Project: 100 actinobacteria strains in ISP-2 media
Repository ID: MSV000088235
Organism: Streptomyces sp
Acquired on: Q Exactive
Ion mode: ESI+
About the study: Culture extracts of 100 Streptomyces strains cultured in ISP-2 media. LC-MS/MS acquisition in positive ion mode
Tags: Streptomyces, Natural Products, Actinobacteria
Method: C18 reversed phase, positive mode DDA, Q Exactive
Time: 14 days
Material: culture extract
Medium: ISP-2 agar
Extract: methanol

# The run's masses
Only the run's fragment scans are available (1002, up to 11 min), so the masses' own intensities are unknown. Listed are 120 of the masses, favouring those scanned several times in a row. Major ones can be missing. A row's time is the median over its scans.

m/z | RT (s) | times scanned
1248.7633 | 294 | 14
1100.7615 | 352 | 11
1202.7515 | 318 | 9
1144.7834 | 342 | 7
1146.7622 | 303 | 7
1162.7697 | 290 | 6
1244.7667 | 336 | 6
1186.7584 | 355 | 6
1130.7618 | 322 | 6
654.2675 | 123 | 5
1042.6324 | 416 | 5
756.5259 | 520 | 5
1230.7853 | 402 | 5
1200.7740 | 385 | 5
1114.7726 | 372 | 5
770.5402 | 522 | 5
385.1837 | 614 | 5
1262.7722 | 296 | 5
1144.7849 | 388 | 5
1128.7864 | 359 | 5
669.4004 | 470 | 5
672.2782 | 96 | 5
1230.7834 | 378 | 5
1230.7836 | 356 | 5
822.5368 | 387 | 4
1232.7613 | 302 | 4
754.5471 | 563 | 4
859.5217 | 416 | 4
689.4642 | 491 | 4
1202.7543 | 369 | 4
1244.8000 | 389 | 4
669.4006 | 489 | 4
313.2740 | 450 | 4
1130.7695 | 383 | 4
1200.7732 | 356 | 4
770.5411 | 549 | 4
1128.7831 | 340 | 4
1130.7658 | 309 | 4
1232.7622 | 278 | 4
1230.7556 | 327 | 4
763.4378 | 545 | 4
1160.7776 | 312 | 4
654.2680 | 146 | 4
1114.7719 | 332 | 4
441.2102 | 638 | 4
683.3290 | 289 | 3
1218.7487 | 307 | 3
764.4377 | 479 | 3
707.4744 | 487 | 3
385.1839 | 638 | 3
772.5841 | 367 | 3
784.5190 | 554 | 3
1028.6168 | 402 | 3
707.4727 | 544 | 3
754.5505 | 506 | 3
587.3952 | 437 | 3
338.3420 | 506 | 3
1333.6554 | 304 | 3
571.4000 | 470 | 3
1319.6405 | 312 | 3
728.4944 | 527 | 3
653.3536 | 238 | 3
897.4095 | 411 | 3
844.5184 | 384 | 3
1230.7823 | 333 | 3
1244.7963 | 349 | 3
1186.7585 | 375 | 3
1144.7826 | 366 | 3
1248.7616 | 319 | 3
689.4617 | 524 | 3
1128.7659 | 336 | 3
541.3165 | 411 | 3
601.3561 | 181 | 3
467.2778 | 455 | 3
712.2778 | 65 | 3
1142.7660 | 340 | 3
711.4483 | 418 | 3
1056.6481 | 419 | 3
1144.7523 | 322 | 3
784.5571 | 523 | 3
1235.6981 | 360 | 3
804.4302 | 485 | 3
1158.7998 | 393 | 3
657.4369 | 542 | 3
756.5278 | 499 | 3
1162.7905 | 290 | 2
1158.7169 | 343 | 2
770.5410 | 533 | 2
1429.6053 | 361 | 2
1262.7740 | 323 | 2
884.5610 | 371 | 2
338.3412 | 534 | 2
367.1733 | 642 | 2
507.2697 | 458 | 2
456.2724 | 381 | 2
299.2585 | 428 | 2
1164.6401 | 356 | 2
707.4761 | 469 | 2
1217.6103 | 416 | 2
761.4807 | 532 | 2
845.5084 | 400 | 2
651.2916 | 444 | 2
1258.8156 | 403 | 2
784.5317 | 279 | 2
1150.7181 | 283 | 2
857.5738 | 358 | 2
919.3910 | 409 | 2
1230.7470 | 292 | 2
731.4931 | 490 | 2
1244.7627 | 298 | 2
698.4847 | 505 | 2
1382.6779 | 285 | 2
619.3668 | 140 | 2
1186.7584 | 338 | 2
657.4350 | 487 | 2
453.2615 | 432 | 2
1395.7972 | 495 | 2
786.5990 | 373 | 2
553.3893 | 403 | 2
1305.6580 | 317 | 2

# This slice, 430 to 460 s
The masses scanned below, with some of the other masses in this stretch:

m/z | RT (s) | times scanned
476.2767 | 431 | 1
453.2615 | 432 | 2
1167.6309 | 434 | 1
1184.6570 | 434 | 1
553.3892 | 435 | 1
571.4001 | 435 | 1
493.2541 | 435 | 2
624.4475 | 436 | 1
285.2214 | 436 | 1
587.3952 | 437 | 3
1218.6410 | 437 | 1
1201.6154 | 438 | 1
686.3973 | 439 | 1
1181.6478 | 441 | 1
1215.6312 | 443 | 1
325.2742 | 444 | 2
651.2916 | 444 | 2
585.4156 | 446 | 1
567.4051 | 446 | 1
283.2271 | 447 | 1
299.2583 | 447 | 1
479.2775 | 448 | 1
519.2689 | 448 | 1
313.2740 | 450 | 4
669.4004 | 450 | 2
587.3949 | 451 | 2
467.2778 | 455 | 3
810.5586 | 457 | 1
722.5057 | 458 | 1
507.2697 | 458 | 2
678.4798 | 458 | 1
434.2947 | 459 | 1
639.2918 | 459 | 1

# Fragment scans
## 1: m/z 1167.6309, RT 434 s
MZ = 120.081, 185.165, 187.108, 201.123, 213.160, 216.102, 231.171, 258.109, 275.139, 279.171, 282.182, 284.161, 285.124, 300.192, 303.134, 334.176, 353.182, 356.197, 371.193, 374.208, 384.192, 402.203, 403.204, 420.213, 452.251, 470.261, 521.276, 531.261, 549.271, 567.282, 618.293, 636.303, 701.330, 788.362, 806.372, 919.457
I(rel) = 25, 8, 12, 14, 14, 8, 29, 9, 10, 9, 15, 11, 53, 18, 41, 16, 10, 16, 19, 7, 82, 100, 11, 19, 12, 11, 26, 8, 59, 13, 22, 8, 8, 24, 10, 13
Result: Low-mass fragments fit 120.081 C8H10N+. Often a marker: 120.081 (phenylalanine immonium); isomers are possible. No formula scored well. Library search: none.

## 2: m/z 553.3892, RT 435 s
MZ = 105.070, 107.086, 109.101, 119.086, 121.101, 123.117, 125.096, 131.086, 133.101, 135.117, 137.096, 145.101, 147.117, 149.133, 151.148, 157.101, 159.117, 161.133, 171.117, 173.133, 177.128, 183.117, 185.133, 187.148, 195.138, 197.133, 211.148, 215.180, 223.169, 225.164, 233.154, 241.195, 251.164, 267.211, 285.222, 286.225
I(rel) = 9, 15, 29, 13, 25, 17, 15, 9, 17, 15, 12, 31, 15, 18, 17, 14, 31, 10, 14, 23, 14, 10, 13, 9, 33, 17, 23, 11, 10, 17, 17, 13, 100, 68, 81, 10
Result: Best ion formula, uncertain: C35H53O5+. Confidence 0.79.
Assigned peaks: 105.070 C8H9+; 107.086 C8H11+; 109.101 C8H13+; 119.086 C9H11+; 121.101 C9H13+; 123.117 C9H15+; 125.096 C8H13O+; 131.086 C10H11+; 133.101 C10H13+; 135.117 C10H15+; 137.096 C9H13O+; 145.101 C11H13+; 147.117 C11H15+; 149.133 C11H17+; 151.148 C11H19+; 157.101 C12H13+; 159.117 C12H15+; 161.133 C12H17+; 171.117 C13H15+; 173.133 C13H17+; 177.128 C12H17O+; 183.117 C14H15+; 185.133 C14H17+; 187.148 C14H19+; 195.138 C12H19O2+; 197.133 C15H17+; 211.148 C16H19+; 215.180 C16H23+; 223.169 C14H23O2+; 225.164 C17H21+; 233.154 C15H21O2+; 241.195 C18H25+; 251.164 C15H23O3+; 267.211 C20H27+; 285.222 C20H29O+

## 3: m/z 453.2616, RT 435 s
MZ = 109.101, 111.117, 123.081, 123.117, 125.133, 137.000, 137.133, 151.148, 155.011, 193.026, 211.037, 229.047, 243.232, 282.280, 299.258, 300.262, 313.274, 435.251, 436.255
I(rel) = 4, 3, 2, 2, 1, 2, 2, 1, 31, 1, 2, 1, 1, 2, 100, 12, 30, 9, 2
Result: Probably LPG 15:0, C21H43O9P, as [M+H-H2O]+. Confidence 0.71.
Assigned peaks: 109.101 C8H13+; 155.011 C3H8O5P+; 299.258 C18H35O3+; 313.274 C19H37O3+; 435.251 C21H40O7P+

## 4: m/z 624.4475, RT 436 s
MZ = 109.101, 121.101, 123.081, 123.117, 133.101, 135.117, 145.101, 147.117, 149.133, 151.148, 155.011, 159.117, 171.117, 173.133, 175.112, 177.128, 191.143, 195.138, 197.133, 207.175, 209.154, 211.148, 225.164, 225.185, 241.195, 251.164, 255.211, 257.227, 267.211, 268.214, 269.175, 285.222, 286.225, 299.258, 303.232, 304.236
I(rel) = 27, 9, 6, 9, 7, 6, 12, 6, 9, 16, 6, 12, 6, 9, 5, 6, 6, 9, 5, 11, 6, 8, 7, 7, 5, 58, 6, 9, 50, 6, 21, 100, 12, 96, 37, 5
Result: Tentatively Isofusicomycin A, CCC(=O)C(C)C1OC(O)(C(C)C(=O)OCC(C)C2CCC3(C)CC4C(CO)CC(O)C4C(C)(O)CC=C23)C(C)CC1C (C35H58O8, [M+NH4]+). Confidence 0.53.
Chance of each structure for C35H58O8 [M+NH4]+: Isofusicomycin A, CCC(=O)C(C)C1OC(O)(C(C)C(=O)OCC(C)C2CCC3(C)CC4C(CO)CC(O)C4C(C)(O)CC=C23)C(C)CC1C 53%; other 47%
Assigned peaks: 109.101 C8H13+; 121.101 C9H13+; 123.081 C8H11O+; 123.117 C9H15+; 133.101 C10H13+; 135.117 C10H15+; 145.101 C11H13+; 147.117 C11H15+; 149.133 C11H17+; 151.148 C11H19+; 159.117 C12H15+; 171.117 C13H15+; 173.133 C13H17+; 175.112 C12H15O+; 177.128 C12H17O+; 191.143 C13H19O+; 195.138 C12H19O2+; 197.133 C15H17+; 207.175 C14H23O+; 209.154 C13H21O2+; 211.148 C16H19+; 225.164 C17H21+; 225.185 C14H25O2+; 241.195 C18H25+; 251.164 C15H23O3+; 255.211 C19H27+; 257.227 C19H29+; 267.211 C20H27+; 269.175 C15H25O4+; 285.222 C20H29O+; 299.258 C18H35O3+; 303.232 C20H31O2+

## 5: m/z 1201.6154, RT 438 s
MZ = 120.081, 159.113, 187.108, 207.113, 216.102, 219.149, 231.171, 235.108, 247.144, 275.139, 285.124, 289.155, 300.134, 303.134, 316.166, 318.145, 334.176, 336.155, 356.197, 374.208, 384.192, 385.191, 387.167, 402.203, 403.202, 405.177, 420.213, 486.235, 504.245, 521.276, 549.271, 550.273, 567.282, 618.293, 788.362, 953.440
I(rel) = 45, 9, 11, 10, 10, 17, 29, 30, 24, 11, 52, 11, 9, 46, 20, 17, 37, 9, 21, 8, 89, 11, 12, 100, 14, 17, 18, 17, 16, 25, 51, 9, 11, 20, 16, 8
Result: Low-mass fragments fit 120.081 C8H10N+. Often a marker: 120.081 (phenylalanine immonium); isomers are possible. No formula scored well. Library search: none.

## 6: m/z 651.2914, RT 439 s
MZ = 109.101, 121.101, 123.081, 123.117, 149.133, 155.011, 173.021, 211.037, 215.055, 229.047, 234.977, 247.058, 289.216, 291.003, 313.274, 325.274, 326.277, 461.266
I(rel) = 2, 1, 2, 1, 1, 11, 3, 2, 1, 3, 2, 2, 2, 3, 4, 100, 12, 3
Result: Best ion formula, uncertain: C26H53O14P2+. Confidence 0.62.
Chance of each structure for C26H52O14P2 [M+H]+: CCCCCCCC=CCCCCCCCC(=O)OCC(O)COP(=O)(O)OCC(O)COP(=O)(O)OCC(O)CO (in silico) 15%; other 85%
Assigned peaks: 155.011 C3H8O5P+; 313.274 C19H37O3+; 325.274 C20H37O3+

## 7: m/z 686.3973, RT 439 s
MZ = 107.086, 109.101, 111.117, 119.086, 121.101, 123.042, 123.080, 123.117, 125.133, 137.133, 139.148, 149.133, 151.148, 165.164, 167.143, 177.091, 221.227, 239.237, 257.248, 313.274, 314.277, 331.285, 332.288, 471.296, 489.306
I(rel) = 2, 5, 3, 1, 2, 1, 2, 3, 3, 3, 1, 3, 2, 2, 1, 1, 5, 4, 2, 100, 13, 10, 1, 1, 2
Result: Best ion formula, uncertain: C31H60NO15+. Confidence 0.73.
Assigned peaks: 109.101 C8H13+; 221.227 C16H29+; 239.237 C16H31O+; 313.274 C19H37O3+; 331.285 C19H39O4+

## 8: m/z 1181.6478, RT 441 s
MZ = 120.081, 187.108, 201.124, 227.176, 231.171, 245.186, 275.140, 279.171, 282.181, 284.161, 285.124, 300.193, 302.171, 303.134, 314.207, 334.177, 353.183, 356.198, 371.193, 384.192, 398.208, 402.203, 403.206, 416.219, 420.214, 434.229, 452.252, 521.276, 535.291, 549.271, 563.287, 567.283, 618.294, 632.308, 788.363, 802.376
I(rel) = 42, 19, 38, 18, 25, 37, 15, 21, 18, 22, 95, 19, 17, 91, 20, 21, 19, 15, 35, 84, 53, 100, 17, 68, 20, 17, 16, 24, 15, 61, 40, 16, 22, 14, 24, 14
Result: Low-mass fragments fit 120.081 C8H10N+. Often a marker: 120.081 (phenylalanine immonium); isomers are possible. No formula scored well. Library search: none.

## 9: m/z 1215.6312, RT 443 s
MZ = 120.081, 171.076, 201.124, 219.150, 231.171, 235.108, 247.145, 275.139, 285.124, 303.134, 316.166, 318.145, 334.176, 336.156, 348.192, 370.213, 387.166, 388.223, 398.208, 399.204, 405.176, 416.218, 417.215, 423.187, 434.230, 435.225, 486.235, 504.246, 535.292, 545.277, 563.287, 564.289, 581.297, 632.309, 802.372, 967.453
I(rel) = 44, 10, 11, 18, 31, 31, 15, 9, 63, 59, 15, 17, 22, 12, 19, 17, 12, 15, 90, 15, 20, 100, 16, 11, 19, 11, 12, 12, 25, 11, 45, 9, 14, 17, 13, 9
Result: Low-mass fragments fit 171.076 C7H11N2O3+, 120.081 C8H10N+. Often a marker: 120.081 (phenylalanine immonium); isomers are possible. No formula scored well. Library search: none.

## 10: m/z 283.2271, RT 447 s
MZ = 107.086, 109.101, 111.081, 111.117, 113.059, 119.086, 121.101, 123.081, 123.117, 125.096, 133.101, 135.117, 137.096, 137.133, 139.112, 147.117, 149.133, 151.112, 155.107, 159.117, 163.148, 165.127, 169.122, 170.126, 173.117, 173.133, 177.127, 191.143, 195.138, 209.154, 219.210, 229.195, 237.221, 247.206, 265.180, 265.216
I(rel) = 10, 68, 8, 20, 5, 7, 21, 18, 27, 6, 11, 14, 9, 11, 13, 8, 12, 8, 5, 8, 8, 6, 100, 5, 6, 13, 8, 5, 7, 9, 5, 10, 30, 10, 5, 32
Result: Composition C17H31O3+; not identified further. Confidence 0.99.
Assigned peaks: 107.086 C8H11+; 109.101 C8H13+; 111.081 C7H11O+; 111.117 C8H15+; 113.059 C6H9O2+; 119.086 C9H11+; 121.101 C9H13+; 123.081 C8H11O+; 123.117 C9H15+; 125.096 C8H13O+; 133.101 C10H13+; 135.117 C10H15+; 137.096 C9H13O+; 137.133 C10H17+; 139.112 C9H15O+; 147.117 C11H15+; 149.133 C11H17+; 151.112 C10H15O+; 155.107 C9H15O2+; 163.148 C12H19+; 165.127 C11H17O+; 169.122 C10H17O2+; 173.117 C9H17O3+; 195.138 C12H19O2+; 209.154 C13H21O2+; 219.210 C16H27+; 229.195 C17H25+; 237.221 C16H29O+; 247.206 C17H27O+; 265.216 C17H29O2+

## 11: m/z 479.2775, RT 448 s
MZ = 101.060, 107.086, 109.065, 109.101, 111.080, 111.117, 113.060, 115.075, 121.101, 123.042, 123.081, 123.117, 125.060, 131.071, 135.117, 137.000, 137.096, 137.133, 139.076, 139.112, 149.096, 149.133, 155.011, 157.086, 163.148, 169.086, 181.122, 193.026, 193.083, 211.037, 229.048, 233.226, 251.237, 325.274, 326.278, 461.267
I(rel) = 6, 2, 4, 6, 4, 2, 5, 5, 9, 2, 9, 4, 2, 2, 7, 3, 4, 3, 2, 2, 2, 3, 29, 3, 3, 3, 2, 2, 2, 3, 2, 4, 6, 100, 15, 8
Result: A weak lead: LPG 17:1, C23H45O9P, [M+H-H2O]+. Confidence 0.56.
Assigned peaks: 101.060 C5H9O2+; 109.101 C8H13+; 111.080 C7H11O+; 113.060 C6H9O2+; 115.075 C6H11O2+; 121.101 C9H13+; 123.081 C8H11O+; 135.117 C10H15+; 155.011 C3H8O5P+; 233.226 C17H29+; 251.237 C17H31O+; 325.274 C20H37O3+; 461.267 C23H42O7P+

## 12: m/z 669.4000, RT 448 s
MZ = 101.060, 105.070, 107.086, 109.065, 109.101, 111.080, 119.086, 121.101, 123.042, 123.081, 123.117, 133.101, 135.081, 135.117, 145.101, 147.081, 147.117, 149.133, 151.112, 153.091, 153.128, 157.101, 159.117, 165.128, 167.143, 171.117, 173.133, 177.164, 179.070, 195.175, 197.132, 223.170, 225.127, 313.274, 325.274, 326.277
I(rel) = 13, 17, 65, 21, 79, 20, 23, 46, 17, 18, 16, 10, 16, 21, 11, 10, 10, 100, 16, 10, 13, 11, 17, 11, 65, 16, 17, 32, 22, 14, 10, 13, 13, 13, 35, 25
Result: Best ion formula, uncertain: C39H57O9+. This scan alone may not settle the call. Confidence 0.69.
Assigned peaks: 101.060 C5H9O2+; 105.070 C8H9+; 107.086 C8H11+; 109.065 C7H9O+; 109.101 C8H13+; 111.080 C7H11O+; 119.086 C9H11+; 121.101 C9H13+; 123.081 C8H11O+; 123.117 C9H15+; 133.101 C10H13+; 135.081 C9H11O+; 135.117 C10H15+; 145.101 C11H13+; 147.081 C10H11O+; 147.117 C11H15+; 149.133 C11H17+; 151.112 C10H15O+; 153.091 C9H13O2+; 153.128 C10H17O+; 157.101 C12H13+; 159.117 C12H15+; 165.128 C11H17O+; 167.143 C11H19O+; 171.117 C13H15+; 173.133 C13H17+; 177.164 C13H21+; 179.070 C10H11O3+; 195.175 C13H23O+; 197.132 C15H17+; 223.170 C14H23O2+; 225.127 C16H17O+; 313.274 C19H37O3+; 325.274 C20H37O3+

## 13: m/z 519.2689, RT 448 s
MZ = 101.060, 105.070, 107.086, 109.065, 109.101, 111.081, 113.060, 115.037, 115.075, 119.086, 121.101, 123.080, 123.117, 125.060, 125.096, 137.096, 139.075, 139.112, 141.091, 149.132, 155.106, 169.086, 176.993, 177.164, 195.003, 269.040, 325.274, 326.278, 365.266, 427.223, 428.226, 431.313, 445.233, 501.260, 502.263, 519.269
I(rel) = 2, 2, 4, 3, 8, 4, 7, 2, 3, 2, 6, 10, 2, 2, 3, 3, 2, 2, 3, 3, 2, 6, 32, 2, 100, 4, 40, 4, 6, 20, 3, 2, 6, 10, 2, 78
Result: Likely formula C23H45O9P ([M+Na]+, ion C23H45NaO9P+). Confidence 0.95. Class: Glycerophospholipids.
Assigned peaks: 109.101 C8H13+; 113.060 C6H9O2+; 121.101 C9H13+; 123.080 C8H11O+; 169.086 C9H13O3+; 176.993 C3H7NaO5P+; 195.003 C3H9NaO6P+; 325.274 C20H37O3+; 365.266 C20H38NaO4+; 445.233 C20H39NaO7P+; 501.260 C23H43NaO8P+; 519.269 C23H45NaO9P+ (precursor)

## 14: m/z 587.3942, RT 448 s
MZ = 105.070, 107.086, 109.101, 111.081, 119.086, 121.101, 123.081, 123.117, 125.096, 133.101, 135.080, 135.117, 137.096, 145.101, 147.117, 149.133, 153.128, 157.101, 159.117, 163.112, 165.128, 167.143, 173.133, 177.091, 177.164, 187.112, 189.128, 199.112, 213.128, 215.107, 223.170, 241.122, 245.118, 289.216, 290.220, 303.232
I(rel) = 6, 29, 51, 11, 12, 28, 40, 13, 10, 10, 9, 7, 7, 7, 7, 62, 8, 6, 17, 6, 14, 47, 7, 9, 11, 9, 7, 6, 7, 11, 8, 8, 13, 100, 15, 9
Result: Composition C35H55O7+; not identified further. Confidence 1.00.
Assigned peaks: 105.070 C8H9+; 107.086 C8H11+; 109.101 C8H13+; 111.081 C7H11O+; 119.086 C9H11+; 121.101 C9H13+; 123.081 C8H11O+; 123.117 C9H15+; 125.096 C8H13O+; 133.101 C10H13+; 135.080 C9H11O+; 135.117 C10H15+; 137.096 C9H13O+; 145.101 C11H13+; 147.117 C11H15+; 149.133 C11H17+; 153.128 C10H17O+; 157.101 C12H13+; 159.117 C12H15+; 163.112 C11H15O+; 165.128 C11H17O+; 167.143 C11H19O+; 173.133 C13H17+; 177.091 C11H13O2+; 177.164 C13H21+; 187.112 C13H15O+; 189.128 C13H17O+; 199.112 C14H15O+; 213.128 C15H17O+; 215.107 C14H15O2+; 223.170 C14H23O2+; 241.122 C16H17O2+; 245.118 C15H17O3+; 289.216 C19H29O2+; 303.232 C20H31O2+

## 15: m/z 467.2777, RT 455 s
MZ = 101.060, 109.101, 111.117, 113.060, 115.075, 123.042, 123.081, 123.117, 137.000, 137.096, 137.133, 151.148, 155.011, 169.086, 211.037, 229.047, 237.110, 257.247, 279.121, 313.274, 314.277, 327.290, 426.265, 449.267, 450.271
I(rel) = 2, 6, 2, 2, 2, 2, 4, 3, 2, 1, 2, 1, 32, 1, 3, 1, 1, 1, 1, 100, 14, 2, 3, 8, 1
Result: Composition C22H44O8P+; not identified further. Confidence 0.95. Class: Glycerophospholipids.
Assigned peaks: 109.101 C8H13+; 155.011 C3H8O5P+; 313.274 C19H37O3+; 449.267 C22H42O7P+

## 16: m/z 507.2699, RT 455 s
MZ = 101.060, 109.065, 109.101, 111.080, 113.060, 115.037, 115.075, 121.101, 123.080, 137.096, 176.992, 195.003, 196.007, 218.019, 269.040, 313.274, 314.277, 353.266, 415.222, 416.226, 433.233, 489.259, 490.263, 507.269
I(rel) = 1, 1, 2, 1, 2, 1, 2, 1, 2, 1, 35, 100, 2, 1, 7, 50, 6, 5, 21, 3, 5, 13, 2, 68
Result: Lipid LPG 16:0 (C22H45O9P, [M+Na]+); chains and positions are not fixed. Confidence 0.92.
Assigned peaks: 176.992 C3H7NaO5P+; 195.003 C3H9NaO6P+; 313.274 C19H37O3+; 353.266 C19H38NaO4+; 415.222 C19H37NaO6P+; 433.233 C19H39NaO7P+; 489.259 C22H43NaO8P+; 507.269 C22H45NaO9P+ (precursor)

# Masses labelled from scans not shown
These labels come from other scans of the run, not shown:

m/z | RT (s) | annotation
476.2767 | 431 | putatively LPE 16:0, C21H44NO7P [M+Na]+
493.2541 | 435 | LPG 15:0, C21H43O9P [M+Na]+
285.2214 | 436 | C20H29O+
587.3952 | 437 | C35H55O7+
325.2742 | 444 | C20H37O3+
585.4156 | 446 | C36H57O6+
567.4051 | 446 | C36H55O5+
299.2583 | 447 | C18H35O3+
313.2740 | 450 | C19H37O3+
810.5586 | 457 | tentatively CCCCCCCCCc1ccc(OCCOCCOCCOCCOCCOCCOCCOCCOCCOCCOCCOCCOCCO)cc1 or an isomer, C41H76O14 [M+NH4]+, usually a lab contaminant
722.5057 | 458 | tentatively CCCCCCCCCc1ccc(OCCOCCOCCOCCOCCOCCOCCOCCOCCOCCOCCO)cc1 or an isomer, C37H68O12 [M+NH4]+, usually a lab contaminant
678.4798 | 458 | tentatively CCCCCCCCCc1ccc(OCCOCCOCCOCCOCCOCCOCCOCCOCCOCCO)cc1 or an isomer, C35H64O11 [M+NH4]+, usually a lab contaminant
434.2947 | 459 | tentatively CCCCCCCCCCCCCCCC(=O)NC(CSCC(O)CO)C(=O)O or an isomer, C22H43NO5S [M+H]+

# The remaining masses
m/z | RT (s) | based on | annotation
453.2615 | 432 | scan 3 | likely LPG 15:0, C21H43O9P [M+H-H2O]+
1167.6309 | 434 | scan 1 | not assigned
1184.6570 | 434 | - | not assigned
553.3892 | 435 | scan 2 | tentatively C35H53O5+
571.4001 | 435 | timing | probably [M+H-2H2O]+ of the molecule that gives 624.4475 (tentatively Isofusicomycin A)
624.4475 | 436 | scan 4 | tentatively Isofusicomycin A, C35H58O8 [M+NH4]+
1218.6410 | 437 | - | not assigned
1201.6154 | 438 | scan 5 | not assigned
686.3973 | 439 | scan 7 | tentatively C31H60NO15+
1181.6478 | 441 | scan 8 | not assigned
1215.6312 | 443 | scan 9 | not assigned
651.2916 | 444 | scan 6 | tentatively C26H53O14P2+
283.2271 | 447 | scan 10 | C17H31O3+
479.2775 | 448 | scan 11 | tentatively LPG 17:1, C23H45O9P [M+H-H2O]+
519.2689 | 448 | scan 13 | probably C23H45O9P [M+Na]+
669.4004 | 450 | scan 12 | tentatively C39H57O9+
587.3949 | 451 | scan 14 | C35H55O7+
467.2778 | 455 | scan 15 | C22H44O8P+
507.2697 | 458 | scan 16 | LPG 16:0, C22H45O9P [M+Na]+
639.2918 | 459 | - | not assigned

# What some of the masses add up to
- At 436 s, 2 masses probably come from one molecule, tentatively Isofusicomycin A (C35H58O8): 624.4475 [M+NH4]+ and 571.4001 [M+H-2H2O]+.